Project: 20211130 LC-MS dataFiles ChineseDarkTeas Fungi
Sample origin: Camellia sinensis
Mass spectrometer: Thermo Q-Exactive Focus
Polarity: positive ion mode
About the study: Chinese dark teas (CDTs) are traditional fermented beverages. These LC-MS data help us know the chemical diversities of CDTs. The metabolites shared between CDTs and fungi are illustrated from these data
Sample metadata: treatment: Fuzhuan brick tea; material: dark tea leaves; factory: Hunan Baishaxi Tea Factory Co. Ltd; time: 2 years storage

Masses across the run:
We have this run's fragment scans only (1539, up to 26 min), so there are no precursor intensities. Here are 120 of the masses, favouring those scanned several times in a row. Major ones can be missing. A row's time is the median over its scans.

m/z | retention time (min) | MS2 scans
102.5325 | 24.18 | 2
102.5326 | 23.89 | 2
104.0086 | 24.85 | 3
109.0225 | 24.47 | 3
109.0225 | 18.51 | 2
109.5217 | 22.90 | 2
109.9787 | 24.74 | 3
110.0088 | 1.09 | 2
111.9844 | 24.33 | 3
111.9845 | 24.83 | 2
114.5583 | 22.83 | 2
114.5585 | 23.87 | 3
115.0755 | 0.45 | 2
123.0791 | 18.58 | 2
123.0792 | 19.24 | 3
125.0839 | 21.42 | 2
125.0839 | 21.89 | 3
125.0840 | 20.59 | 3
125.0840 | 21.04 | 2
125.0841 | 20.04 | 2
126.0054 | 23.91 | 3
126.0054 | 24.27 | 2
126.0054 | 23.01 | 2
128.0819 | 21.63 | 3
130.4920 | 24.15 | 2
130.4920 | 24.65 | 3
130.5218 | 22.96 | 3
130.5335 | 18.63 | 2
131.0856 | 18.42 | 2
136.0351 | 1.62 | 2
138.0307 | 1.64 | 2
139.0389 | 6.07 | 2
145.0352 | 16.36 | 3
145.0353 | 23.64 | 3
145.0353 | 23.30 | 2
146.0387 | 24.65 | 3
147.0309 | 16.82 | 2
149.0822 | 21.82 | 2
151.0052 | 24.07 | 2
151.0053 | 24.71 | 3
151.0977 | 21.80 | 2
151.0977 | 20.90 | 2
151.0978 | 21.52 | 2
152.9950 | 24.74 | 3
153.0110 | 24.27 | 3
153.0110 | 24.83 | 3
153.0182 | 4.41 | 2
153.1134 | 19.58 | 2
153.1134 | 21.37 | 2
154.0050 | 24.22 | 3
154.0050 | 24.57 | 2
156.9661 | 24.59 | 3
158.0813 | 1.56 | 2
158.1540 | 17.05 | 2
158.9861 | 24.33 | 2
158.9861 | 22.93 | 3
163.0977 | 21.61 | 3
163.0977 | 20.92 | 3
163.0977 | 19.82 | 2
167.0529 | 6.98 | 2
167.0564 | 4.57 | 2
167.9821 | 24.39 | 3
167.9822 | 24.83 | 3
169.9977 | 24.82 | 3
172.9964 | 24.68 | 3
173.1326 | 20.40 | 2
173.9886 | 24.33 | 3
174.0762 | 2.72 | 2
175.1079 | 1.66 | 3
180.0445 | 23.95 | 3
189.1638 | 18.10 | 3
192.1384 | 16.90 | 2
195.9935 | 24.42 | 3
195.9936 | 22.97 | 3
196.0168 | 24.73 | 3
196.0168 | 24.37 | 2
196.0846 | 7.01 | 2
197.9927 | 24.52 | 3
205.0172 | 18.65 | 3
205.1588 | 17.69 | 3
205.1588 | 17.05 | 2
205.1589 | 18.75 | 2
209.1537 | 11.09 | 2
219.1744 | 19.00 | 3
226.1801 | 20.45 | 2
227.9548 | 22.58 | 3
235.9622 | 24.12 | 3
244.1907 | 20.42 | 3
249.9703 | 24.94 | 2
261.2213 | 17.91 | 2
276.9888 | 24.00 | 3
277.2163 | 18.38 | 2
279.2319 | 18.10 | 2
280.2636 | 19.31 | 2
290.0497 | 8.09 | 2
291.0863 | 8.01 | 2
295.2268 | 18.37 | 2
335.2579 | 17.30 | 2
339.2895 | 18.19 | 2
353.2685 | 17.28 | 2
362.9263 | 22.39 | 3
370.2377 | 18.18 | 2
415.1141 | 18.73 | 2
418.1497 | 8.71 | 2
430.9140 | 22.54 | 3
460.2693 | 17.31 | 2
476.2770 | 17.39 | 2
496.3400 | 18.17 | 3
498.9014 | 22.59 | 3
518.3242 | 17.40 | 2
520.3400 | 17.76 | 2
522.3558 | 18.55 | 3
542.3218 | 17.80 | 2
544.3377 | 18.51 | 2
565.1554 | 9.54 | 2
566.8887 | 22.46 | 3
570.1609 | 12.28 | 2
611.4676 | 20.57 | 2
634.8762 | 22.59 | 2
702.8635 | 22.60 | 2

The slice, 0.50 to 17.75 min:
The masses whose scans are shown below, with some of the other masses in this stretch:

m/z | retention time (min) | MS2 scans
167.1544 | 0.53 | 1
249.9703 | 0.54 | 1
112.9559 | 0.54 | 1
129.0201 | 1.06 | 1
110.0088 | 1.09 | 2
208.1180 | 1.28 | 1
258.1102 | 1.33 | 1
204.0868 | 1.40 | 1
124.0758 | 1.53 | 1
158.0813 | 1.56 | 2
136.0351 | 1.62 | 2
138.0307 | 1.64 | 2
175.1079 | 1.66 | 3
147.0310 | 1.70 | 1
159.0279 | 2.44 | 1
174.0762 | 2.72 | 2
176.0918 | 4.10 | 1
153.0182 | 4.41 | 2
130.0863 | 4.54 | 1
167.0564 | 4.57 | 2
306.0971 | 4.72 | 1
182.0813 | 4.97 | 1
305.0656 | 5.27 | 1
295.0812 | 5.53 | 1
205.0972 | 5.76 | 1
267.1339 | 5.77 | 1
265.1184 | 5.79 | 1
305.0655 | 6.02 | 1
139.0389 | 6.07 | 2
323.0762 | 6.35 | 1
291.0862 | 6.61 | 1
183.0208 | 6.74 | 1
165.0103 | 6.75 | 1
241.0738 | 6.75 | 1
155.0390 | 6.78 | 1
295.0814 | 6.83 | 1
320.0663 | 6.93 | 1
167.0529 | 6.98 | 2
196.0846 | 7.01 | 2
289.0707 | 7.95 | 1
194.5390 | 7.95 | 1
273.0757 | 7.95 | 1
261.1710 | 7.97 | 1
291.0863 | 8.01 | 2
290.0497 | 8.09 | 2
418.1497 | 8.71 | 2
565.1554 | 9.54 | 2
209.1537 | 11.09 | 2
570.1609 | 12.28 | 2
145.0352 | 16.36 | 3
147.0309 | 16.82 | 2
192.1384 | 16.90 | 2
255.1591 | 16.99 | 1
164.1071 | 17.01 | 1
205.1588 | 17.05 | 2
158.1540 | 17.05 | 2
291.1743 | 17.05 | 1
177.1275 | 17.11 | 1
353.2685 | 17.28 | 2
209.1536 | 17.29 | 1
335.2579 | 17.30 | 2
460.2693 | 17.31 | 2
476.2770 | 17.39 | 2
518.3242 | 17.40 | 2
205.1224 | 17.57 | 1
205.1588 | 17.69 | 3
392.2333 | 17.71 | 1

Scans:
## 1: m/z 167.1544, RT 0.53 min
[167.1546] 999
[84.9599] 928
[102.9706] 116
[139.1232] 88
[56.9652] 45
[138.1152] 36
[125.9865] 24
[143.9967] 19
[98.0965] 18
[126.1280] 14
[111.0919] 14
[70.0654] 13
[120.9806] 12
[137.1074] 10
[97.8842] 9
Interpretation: Ion formula probably C10H19N2+. This spectrum alone may not be enough to confirm it. Much of the strong signal is not assigned to this ion.

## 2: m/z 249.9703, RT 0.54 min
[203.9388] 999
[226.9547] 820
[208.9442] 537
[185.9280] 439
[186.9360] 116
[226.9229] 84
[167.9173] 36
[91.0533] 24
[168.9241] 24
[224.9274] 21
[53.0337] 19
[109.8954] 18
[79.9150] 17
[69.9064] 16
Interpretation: Likely inorganic or metal-containing ion. (p = 0.80)

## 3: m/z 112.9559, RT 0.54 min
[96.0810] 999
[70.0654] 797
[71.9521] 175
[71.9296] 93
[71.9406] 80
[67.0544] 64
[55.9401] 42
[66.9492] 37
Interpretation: No confident formula. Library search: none.

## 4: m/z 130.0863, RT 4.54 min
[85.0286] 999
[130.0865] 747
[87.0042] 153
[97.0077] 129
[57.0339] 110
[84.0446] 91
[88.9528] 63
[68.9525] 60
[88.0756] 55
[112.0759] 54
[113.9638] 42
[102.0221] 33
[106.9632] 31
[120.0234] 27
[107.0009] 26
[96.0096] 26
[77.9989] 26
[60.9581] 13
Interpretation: Ion formula C6H12NO2+; adduct and structure open. (p = 1.00).
Assigned peaks: 57.0339 C3H5O+ loss of C3H7NO; 84.0446 C4H6NO+ loss of C2H6O; 85.0286 C4H5O2+ loss of C2H7N; 88.0756 C4H10NO+ loss of C2H2O; 112.0759 C6H10NO+ loss of H2O; 130.0865 C6H12NO2+ precursor

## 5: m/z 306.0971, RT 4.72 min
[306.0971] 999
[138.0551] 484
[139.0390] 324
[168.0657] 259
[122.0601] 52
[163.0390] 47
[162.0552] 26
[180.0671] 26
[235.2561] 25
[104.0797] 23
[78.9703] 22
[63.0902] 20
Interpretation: C15H16NO6+; most likely C15H15NO6 as [M+H]+. No structure assigned. (p = 0.97).
Assigned peaks: 122.0601 C7H8NO+; 138.0551 C7H8NO2+; 139.0390 C7H7O3+; 162.0552 C9H8NO2+; 163.0390 C9H7O3+; 168.0657 C8H10NO3+; 306.0971 C15H16NO6+ precursor
Structure candidates for C15H15NO6 [M+H]+, most likely first: 0.15 Nc1c(O)cc(C2Oc3cc(O)cc(O)c3CC2O)cc1O; 0.04 Nc1cc(C2Oc3cc(O)cc(O)c3CC2O)cc(O)c1O (in silico); 0.81 not listed

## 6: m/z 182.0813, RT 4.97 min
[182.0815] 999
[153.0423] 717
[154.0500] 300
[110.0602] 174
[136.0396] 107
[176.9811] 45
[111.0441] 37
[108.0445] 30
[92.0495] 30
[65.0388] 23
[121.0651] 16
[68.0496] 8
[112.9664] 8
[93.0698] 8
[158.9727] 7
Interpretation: C9H12NO3+; most likely C9H11NO3 as [M+H]+. No structure assigned. (p = 0.99).
Assigned peaks: 92.0495 C6H6N+ loss of C3H6O3; 108.0445 C6H6NO+ loss of C3H6O2; 110.0602 C6H8NO+ loss of C3H4O2; 111.0441 C6H7O2+ loss of C3H5NO; 136.0396 C7H6NO2+ loss of C2H6O; 153.0423 C7H7NO3+•; 154.0500 C7H8NO3+ loss of C2H4; 182.0815 C9H12NO3+ precursor

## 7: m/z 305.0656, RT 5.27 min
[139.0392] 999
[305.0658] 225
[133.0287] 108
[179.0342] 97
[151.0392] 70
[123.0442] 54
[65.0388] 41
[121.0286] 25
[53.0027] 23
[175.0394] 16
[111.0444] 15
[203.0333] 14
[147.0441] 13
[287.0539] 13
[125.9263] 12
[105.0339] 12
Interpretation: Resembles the [M+H]+ spectrum of teadenol A (C=C1C=C(C(=O)O)OC2Cc3c(O)cc(O)cc3OC12, m/z 277.0707); the precursor differs by +CO. Likely C15H12O7, observed as [M+H]+. Treat the relationship as a lead only.
Assigned peaks: 65.0388 C5H5+; 105.0339 C7H5O+; 111.0444 C6H7O2+; 121.0286 C7H5O2+; 123.0442 C7H7O2+; 133.0287 C8H5O2+; 139.0392 C7H7O3+; 147.0441 C9H7O2+; 151.0392 C8H7O3+; 175.0394 C10H7O3+; 179.0342 C9H7O4+; 305.0658 C15H13O7+ precursor

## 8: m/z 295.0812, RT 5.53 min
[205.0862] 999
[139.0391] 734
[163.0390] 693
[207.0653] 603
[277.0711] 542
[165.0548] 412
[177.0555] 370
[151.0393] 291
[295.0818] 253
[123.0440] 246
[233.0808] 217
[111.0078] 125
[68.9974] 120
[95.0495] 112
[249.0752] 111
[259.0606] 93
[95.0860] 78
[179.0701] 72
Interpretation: Ion formula C14H15O7+; adduct and structure open. (p = 0.98).
Assigned peaks: 68.9974 C3HO2+; 95.0495 C6H7O+; 95.0860 C7H11+; 111.0078 C5H3O3+; 123.0440 C7H7O2+; 139.0391 C7H7O3+; 151.0393 C8H7O3+; 163.0390 C9H7O3+; 165.0548 C9H9O3+; 177.0555 C10H9O3+; 179.0701 C10H11O3+; 205.0862 C12H13O3+ loss of C2H2O4; 207.0653 C11H11O4+ loss of C3H4O3; 233.0808 C13H13O4+ loss of CH2O3; 249.0752 C13H13O5+ loss of CH2O2; 259.0606 C14H11O5+ loss of 2 H2O; 277.0711 C14H13O6+ loss of H2O; 295.0818 C14H15O7+ precursor

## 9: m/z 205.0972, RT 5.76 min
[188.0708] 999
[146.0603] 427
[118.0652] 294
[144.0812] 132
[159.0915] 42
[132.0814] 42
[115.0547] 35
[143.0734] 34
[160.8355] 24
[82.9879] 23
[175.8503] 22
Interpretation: [M+H]+, C11H12N2O2, c12ccccc1[nH]cc2CC(N)C(=O)O, Tryptophan [level 2] The spectrum does not separate it from O=C(O)CNCc1c[nH]c2ccccc12.
Assigned peaks: 115.0547 C9H7+ loss of C2H6N2O2; 118.0652 C8H8N+ loss of C3H5NO2; 132.0814 C9H10N+ loss of C2H3NO2; 144.0812 C10H10N+ loss of CH3NO2; 146.0603 C9H8NO+ loss of C2H5NO; 159.0915 C10H11N2+ loss of CH2O2; 188.0708 C11H10NO2+ loss of NH3

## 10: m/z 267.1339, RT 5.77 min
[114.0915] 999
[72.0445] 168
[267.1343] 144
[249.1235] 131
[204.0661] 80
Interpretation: C13H19N2O4+; most likely C13H18N2O4 as [M+H]+. No structure assigned. (p = 1.00).
Assigned peaks: 72.0445 C3H6NO+; 114.0915 C6H12NO+; 204.0661 C11H10NO3+; 249.1235 C13H17N2O3+ loss of H2O; 267.1343 C13H19N2O4+ precursor

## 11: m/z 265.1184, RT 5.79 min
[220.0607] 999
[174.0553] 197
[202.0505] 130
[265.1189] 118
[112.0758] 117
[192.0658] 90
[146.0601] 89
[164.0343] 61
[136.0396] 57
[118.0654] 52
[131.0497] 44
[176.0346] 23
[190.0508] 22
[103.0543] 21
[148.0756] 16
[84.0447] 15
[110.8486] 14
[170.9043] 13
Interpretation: C13H17N2O4+; most likely C13H16N2O4 as [M+H]+. No structure assigned. (p = 0.97). Likely class: Benzene and substituted derivatives.
Assigned peaks: 112.0758 C6H10NO+; 118.0654 C8H8N+; 131.0497 C9H7O+; 136.0396 C7H6NO2+; 146.0601 C9H8NO+; 164.0343 C8H6NO3+; 174.0553 C10H8NO2+ loss of C3H9NO2; 192.0658 C10H10NO3+ loss of C3H7NO; 202.0505 C11H8NO3+; 220.0607 C11H10NO4+ loss of C2H7N; 265.1189 C13H17N2O4+ precursor

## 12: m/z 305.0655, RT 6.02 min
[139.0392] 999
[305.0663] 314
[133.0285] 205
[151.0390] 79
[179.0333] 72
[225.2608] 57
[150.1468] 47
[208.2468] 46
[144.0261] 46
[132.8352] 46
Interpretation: C15H13O7+; most likely C15H12O7 as [M+H]+. No structure assigned. (p = 0.95).
Assigned peaks: 133.0285 C8H5O2+; 139.0392 C7H7O3+; 151.0390 C8H7O3+; 179.0333 C9H7O4+; 305.0663 C15H13O7+ precursor
Structure candidates for C15H12O7 [M+H]+, most likely first: 0.17 5,7-dihydroxy-2-(3,4,5-trihydroxyphenyl)-4H-chromen-3-one, O=C1Cc2c(O)cc(O)cc2OC1c1cc(O)c(O)c(O)c1 (in silico); 0.08 O=C(O)C=CC1=CC(=O)OC2Cc3c(O)cc(O)cc3OC12; 0.03 2-(3,4,5-trihydroxyphenyl)-2H-chromene-3,6,8-triol, OC1=Cc2cc(O)cc(O)c2OC1c1cc(O)c(O)c(O)c1; 0.72 not listed

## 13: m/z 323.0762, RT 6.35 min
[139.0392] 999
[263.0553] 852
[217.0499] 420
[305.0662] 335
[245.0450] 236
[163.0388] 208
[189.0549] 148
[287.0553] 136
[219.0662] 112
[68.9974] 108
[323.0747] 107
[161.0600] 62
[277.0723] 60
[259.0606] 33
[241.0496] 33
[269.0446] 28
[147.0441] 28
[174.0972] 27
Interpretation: C15H15O8+; most likely C15H14O8 as [M+H]+. No structure assigned. (p = 0.99). Likely class: Benzopyrans.
Assigned peaks: 68.9974 C3HO2+; 139.0392 C7H7O3+; 161.0600 C10H9O2+; 163.0388 C9H7O3+; 189.0549 C11H9O3+; 217.0499 C12H9O4+; 219.0662 C12H11O4+; 245.0450 C13H9O5+ loss of C2H6O3; 263.0553 C13H11O6+ loss of C2H4O2; 287.0553 C15H11O6+ loss of 2 H2O; 305.0662 C15H13O7+ loss of H2O; 323.0747 C15H15O8+ precursor
Structure candidates for C15H14O8 [M+H]+, most likely first: 0.21 O=C(O)CC1OC(=O)C=C1C1Oc2cc(O)cc(O)c2CC1O; 0.10 O=C(O)CC12OC(=O)CC1OC1Cc3c(O)cc(O)cc3OC12; 0.04 O=C1C=C(C2Oc3cc(O)cc(O)c3CC2O)CC(C(=O)O)O1; 0.65 not listed

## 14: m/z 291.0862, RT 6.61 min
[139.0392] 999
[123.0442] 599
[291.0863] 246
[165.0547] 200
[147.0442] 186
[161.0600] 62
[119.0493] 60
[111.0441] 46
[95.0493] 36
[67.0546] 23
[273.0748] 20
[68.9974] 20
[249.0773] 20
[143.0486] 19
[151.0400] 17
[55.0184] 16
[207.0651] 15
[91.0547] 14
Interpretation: C15H14O6, seen as [M+H]+. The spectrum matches epicatechin, Oc1cc(O)c2c(c1)OC(c1ccc(O)c(O)c1)C(O)C2 (MSI level 2). The isomer 3`,4,4`,5,7-Pentahydroxyflavan (Oc1cc(O)c2c(c1)OC(c1ccc(O)c(O)c1)CC2O) fits about as well.
Assigned peaks: 55.0184 C3H3O+; 67.0546 C5H7+; 68.9974 C3HO2+; 91.0547 C7H7+; 95.0493 C6H7O+; 111.0441 C6H7O2+; 119.0493 C8H7O+; 123.0442 C7H7O2+; 139.0392 C7H7O3+; 143.0486 C10H7O+; 147.0442 C9H7O2+; 151.0400 C8H7O3+; 161.0600 C10H9O2+; 165.0547 C9H9O3+; 207.0651 C11H11O4+ loss of C4H4O2; 291.0863 C15H15O6+ precursor

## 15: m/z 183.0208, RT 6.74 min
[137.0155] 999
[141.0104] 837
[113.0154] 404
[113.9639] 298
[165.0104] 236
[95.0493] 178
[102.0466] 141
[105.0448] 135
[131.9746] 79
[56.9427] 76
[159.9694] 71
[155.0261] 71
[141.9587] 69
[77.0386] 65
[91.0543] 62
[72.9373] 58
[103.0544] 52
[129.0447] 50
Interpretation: C9H8ClO2+; most likely C9H7ClO2 as [M+H]+. No structure assigned. (p = 0.70).
Assigned peaks: 77.0386 C6H5+; 91.0543 C7H7+ loss of C2HClO2; 95.0493 C6H7O+ loss of C3HClO; 102.0466 C8H6+•; 103.0544 C8H7+ loss of CHClO2; 113.0154 C6H6Cl+ loss of C3H2O2; 137.0155 C8H6Cl+ loss of CH2O2; 141.0104 C7H6ClO+ loss of C2H2O; 155.0261 C8H8ClO+ loss of CO; 165.0104 C9H6ClO+ loss of H2O
Structure candidates for C9H7ClO2 [M+H]+, most likely first: 0.07 4-(2-chlorophenyl)oxetan-2-one, O=C1CC(c2ccccc2Cl)O1; 0.06 O=C1CC(c2ccc(Cl)cc2)O1 (in silico); 0.87 not listed

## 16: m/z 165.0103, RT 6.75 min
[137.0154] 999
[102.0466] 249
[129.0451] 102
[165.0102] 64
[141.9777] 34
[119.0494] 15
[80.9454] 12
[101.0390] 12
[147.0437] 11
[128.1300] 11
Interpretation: Elutes with scan 15, and together they fit one molecule, C9H7ClO2, as [M+H]+ there and [M+H-H2O]+ here. The ion is then C9H6ClO+.
Assigned peaks: 102.0466 C8H6+•; 137.0154 C8H6Cl+ loss of CO; 165.0102 C9H6ClO+ precursor

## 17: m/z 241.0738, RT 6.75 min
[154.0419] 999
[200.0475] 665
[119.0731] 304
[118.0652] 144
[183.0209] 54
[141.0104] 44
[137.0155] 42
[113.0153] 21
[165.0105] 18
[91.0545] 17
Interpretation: Ion formula C11H14ClN2O2+; adduct and structure open. (p = 0.99).
Assigned peaks: 118.0652 C8H8N+; 119.0731 C8H9N+•; 137.0155 C8H6Cl+; 141.0104 C7H6ClO+; 154.0419 C8H9ClN+ loss of C3H5NO2; 183.0209 C9H8ClO2+ loss of C2H6N2; 200.0475 C9H11ClNO2+ loss of C2H3N

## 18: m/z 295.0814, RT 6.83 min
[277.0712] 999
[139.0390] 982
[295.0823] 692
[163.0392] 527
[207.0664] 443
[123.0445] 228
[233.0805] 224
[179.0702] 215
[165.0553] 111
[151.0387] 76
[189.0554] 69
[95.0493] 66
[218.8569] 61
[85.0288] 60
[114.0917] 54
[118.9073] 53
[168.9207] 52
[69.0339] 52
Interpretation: C14H15O7+; most likely C14H14O7 as [M+H]+. No structure assigned. (p = 0.92).
Assigned peaks: 69.0339 C4H5O+; 85.0288 C4H5O2+; 95.0493 C6H7O+; 123.0445 C7H7O2+; 139.0390 C7H7O3+; 151.0387 C8H7O3+; 163.0392 C9H7O3+; 165.0553 C9H9O3+; 179.0702 C10H11O3+; 189.0554 C11H9O3+; 207.0664 C11H11O4+ loss of C3H4O3; 233.0805 C13H13O4+ loss of CH2O3; 277.0712 C14H13O6+ loss of H2O; 295.0823 C14H15O7+ precursor

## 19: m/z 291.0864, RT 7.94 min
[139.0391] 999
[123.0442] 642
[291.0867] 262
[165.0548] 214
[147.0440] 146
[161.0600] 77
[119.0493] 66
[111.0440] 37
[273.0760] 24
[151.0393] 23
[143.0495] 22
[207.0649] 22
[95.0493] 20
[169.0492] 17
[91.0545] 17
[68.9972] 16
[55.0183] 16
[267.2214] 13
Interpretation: epicatechin, C15H14O6, [M+H]+, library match (level 2). SMILES Oc1cc(O)c2c(c1)OC(c1ccc(O)c(O)c1)C(O)C2 The spectrum does not separate it from 3`,4,4`,5,7-Pentahydroxyflavan (Oc1cc(O)c2c(c1)OC(c1ccc(O)c(O)c1)CC2O).
Assigned peaks: 55.0183 C3H3O+; 68.9972 C3HO2+; 91.0545 C7H7+; 95.0493 C6H7O+; 111.0440 C6H7O2+; 119.0493 C8H7O+; 123.0442 C7H7O2+; 139.0391 C7H7O3+; 143.0495 C10H7O+; 147.0440 C9H7O2+; 151.0393 C8H7O3+; 161.0600 C10H9O2+; 165.0548 C9H9O3+; 169.0492 C8H9O4+; 207.0649 C11H11O4+ loss of C4H4O2; 273.0760 C15H13O5+ loss of H2O; 291.0867 C15H15O6+ precursor

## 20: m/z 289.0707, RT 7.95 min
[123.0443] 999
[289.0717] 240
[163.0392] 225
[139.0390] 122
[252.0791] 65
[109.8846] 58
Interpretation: Ion formula C15H13O6+; adduct and structure open. (p = 0.99).
Assigned peaks: 123.0443 C7H7O2+; 139.0390 C7H7O3+; 163.0392 C9H7O3+; 289.0717 C15H13O6+ precursor

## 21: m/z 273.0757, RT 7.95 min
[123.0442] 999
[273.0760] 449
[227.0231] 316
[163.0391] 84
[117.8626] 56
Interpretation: Comes out with scan 19, and the two masses fit one molecule, C15H14O6, as [M+H]+ there and [M+H-H2O]+ here. That would make the ion C15H13O5+.
Assigned peaks: 123.0442 C7H7O2+; 163.0391 C9H7O3+; 273.0760 C15H13O5+ precursor

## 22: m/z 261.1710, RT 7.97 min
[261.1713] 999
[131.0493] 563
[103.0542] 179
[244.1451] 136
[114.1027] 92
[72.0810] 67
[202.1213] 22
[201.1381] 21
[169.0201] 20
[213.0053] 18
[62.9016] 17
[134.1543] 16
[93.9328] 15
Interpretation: C14H21N4O+; most likely C14H20N4O as [M+H]+. No structure assigned. (p = 0.99).
Assigned peaks: 72.0810 C4H10N+; 103.0542 C8H7+; 114.1027 C5H12N3+; 131.0493 C9H7O+; 244.1451 C14H18N3O+ loss of NH3; 261.1713 C14H21N4O+ precursor
Structure candidates for C14H20N4O [M+H]+, most likely first: 0.23 N-[4-(diaminomethylideneamino)butyl]-3-phenylprop-2-enamide, N=C(N)NCCCCNC(=O)C=Cc1ccccc1 (in silico); 0.77 not listed

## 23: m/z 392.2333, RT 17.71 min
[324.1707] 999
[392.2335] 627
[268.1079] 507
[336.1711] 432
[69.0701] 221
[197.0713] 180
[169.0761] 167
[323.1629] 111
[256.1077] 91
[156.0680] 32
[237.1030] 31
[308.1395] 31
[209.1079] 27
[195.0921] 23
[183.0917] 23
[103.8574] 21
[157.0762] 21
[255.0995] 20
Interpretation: C24H30N3O2+; most likely C24H29N3O2 as [M+H]+. No structure assigned. (p = 0.95).
Assigned peaks: 69.0701 C5H9+; 169.0761 C11H9N2+; 197.0713 C12H9N2O+; 256.1077 C14H14N3O2+; 268.1079 C15H14N3O2+; 323.1629 C19H21N3O2+•; 324.1707 C19H22N3O2+ loss of C5H8; 336.1711 C20H22N3O2+ loss of C4H8; 392.2335 C24H30N3O2+ precursor
Structure candidates for C24H29N3O2 [M+H]+, most likely first: 0.20 isoechinulin A, C=CC(C)(C)c1[nH]c2ccc(CC=C(C)C)cc2c1C=C1NC(=O)C(C)NC1=O; 0.14 Neoechinulin D, C=CC(C)(C)c1[nH]c2cc(CC=C(C)C)ccc2c1C=C1N=C(O)C(C)N=C1O; 0.03 variecolorin G, C=CC(C)(C)c1[nH]c2c(CC=C(C)C)cccc2c1C=C1N=C(O)C(C)N=C1O; 0.63 not listed

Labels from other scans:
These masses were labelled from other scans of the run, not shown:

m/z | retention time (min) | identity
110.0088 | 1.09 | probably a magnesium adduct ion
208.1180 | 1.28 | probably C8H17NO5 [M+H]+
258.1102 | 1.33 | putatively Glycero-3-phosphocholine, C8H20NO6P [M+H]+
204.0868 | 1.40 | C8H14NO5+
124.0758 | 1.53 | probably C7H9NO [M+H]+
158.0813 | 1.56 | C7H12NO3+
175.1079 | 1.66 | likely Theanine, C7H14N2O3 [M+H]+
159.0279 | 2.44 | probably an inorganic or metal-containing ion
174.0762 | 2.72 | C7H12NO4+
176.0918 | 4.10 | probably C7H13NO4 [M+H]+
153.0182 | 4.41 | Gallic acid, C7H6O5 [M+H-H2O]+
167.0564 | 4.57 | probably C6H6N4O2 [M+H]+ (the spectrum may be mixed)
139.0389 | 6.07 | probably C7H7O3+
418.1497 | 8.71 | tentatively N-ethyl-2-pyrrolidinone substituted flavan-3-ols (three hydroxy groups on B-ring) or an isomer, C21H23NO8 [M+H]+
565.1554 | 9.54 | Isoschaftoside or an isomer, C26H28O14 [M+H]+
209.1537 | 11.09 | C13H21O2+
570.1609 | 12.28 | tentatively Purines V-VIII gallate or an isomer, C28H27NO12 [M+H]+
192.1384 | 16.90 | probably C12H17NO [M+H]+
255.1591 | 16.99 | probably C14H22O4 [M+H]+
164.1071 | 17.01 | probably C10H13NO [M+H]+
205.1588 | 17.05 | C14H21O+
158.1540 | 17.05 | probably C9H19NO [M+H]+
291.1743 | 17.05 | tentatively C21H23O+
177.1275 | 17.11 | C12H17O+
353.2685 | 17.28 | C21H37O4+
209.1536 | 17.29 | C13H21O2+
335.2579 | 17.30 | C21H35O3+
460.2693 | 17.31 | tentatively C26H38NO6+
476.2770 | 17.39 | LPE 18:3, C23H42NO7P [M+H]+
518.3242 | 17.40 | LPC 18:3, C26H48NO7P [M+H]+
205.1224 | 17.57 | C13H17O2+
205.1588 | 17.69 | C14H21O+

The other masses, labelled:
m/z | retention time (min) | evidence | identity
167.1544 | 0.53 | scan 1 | tentatively C10H19N2+ (the spectrum may be mixed)
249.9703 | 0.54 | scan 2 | probably an inorganic or metal-containing ion
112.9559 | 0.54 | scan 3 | no label
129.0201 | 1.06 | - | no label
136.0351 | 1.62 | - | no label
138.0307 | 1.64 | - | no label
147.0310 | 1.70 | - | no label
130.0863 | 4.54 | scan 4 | C6H12NO2+
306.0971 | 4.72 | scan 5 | probably C15H15NO6 [M+H]+
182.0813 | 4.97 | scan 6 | probably C9H11NO3 [M+H]+
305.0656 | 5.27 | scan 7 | probably C15H12O7 [M+H]+
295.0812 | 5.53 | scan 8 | C14H15O7+
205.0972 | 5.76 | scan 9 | putatively Tryptophan or an isomer, C11H12N2O2 [M+H]+
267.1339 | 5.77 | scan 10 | probably C13H18N2O4 [M+H]+
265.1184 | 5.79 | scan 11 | probably C13H16N2O4 [M+H]+
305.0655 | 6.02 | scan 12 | probably C15H12O7 [M+H]+
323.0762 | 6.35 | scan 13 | probably C15H14O8 [M+H]+
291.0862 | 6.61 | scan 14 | putatively epicatechin or an isomer, C15H14O6 [M+H]+
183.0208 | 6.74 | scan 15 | probably C9H7ClO2 [M+H]+
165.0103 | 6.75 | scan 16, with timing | probably [M+H-H2O]+ of the molecule that gives 183.0208 (C9H7ClO2)
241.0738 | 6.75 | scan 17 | C11H14ClN2O2+
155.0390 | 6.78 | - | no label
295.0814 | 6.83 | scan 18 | probably C14H14O7 [M+H]+
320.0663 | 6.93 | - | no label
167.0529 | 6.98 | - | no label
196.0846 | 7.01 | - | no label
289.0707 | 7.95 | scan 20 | C15H13O6+
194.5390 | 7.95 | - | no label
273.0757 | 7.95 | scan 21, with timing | probably [M+H-H2O]+ of the molecule that gives 291.0863 (putatively epicatechin or an isomer)
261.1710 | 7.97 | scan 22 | probably C14H20N4O [M+H]+
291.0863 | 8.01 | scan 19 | putatively epicatechin or an isomer, C15H14O6 [M+H]+
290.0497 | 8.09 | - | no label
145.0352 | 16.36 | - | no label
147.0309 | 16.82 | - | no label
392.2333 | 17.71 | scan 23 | probably C24H29N3O2 [M+H]+

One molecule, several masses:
- At 6.74 min, 2 masses probably come from one molecule, C9H7ClO2: 183.0208 [M+H]+ and 165.0103 [M+H-H2O]+.
- At 8.01 min, 2 masses probably come from one molecule, putatively epicatechin or an isomer (C15H14O6): 291.0863 [M+H]+ and 273.0757 [M+H-H2O]+.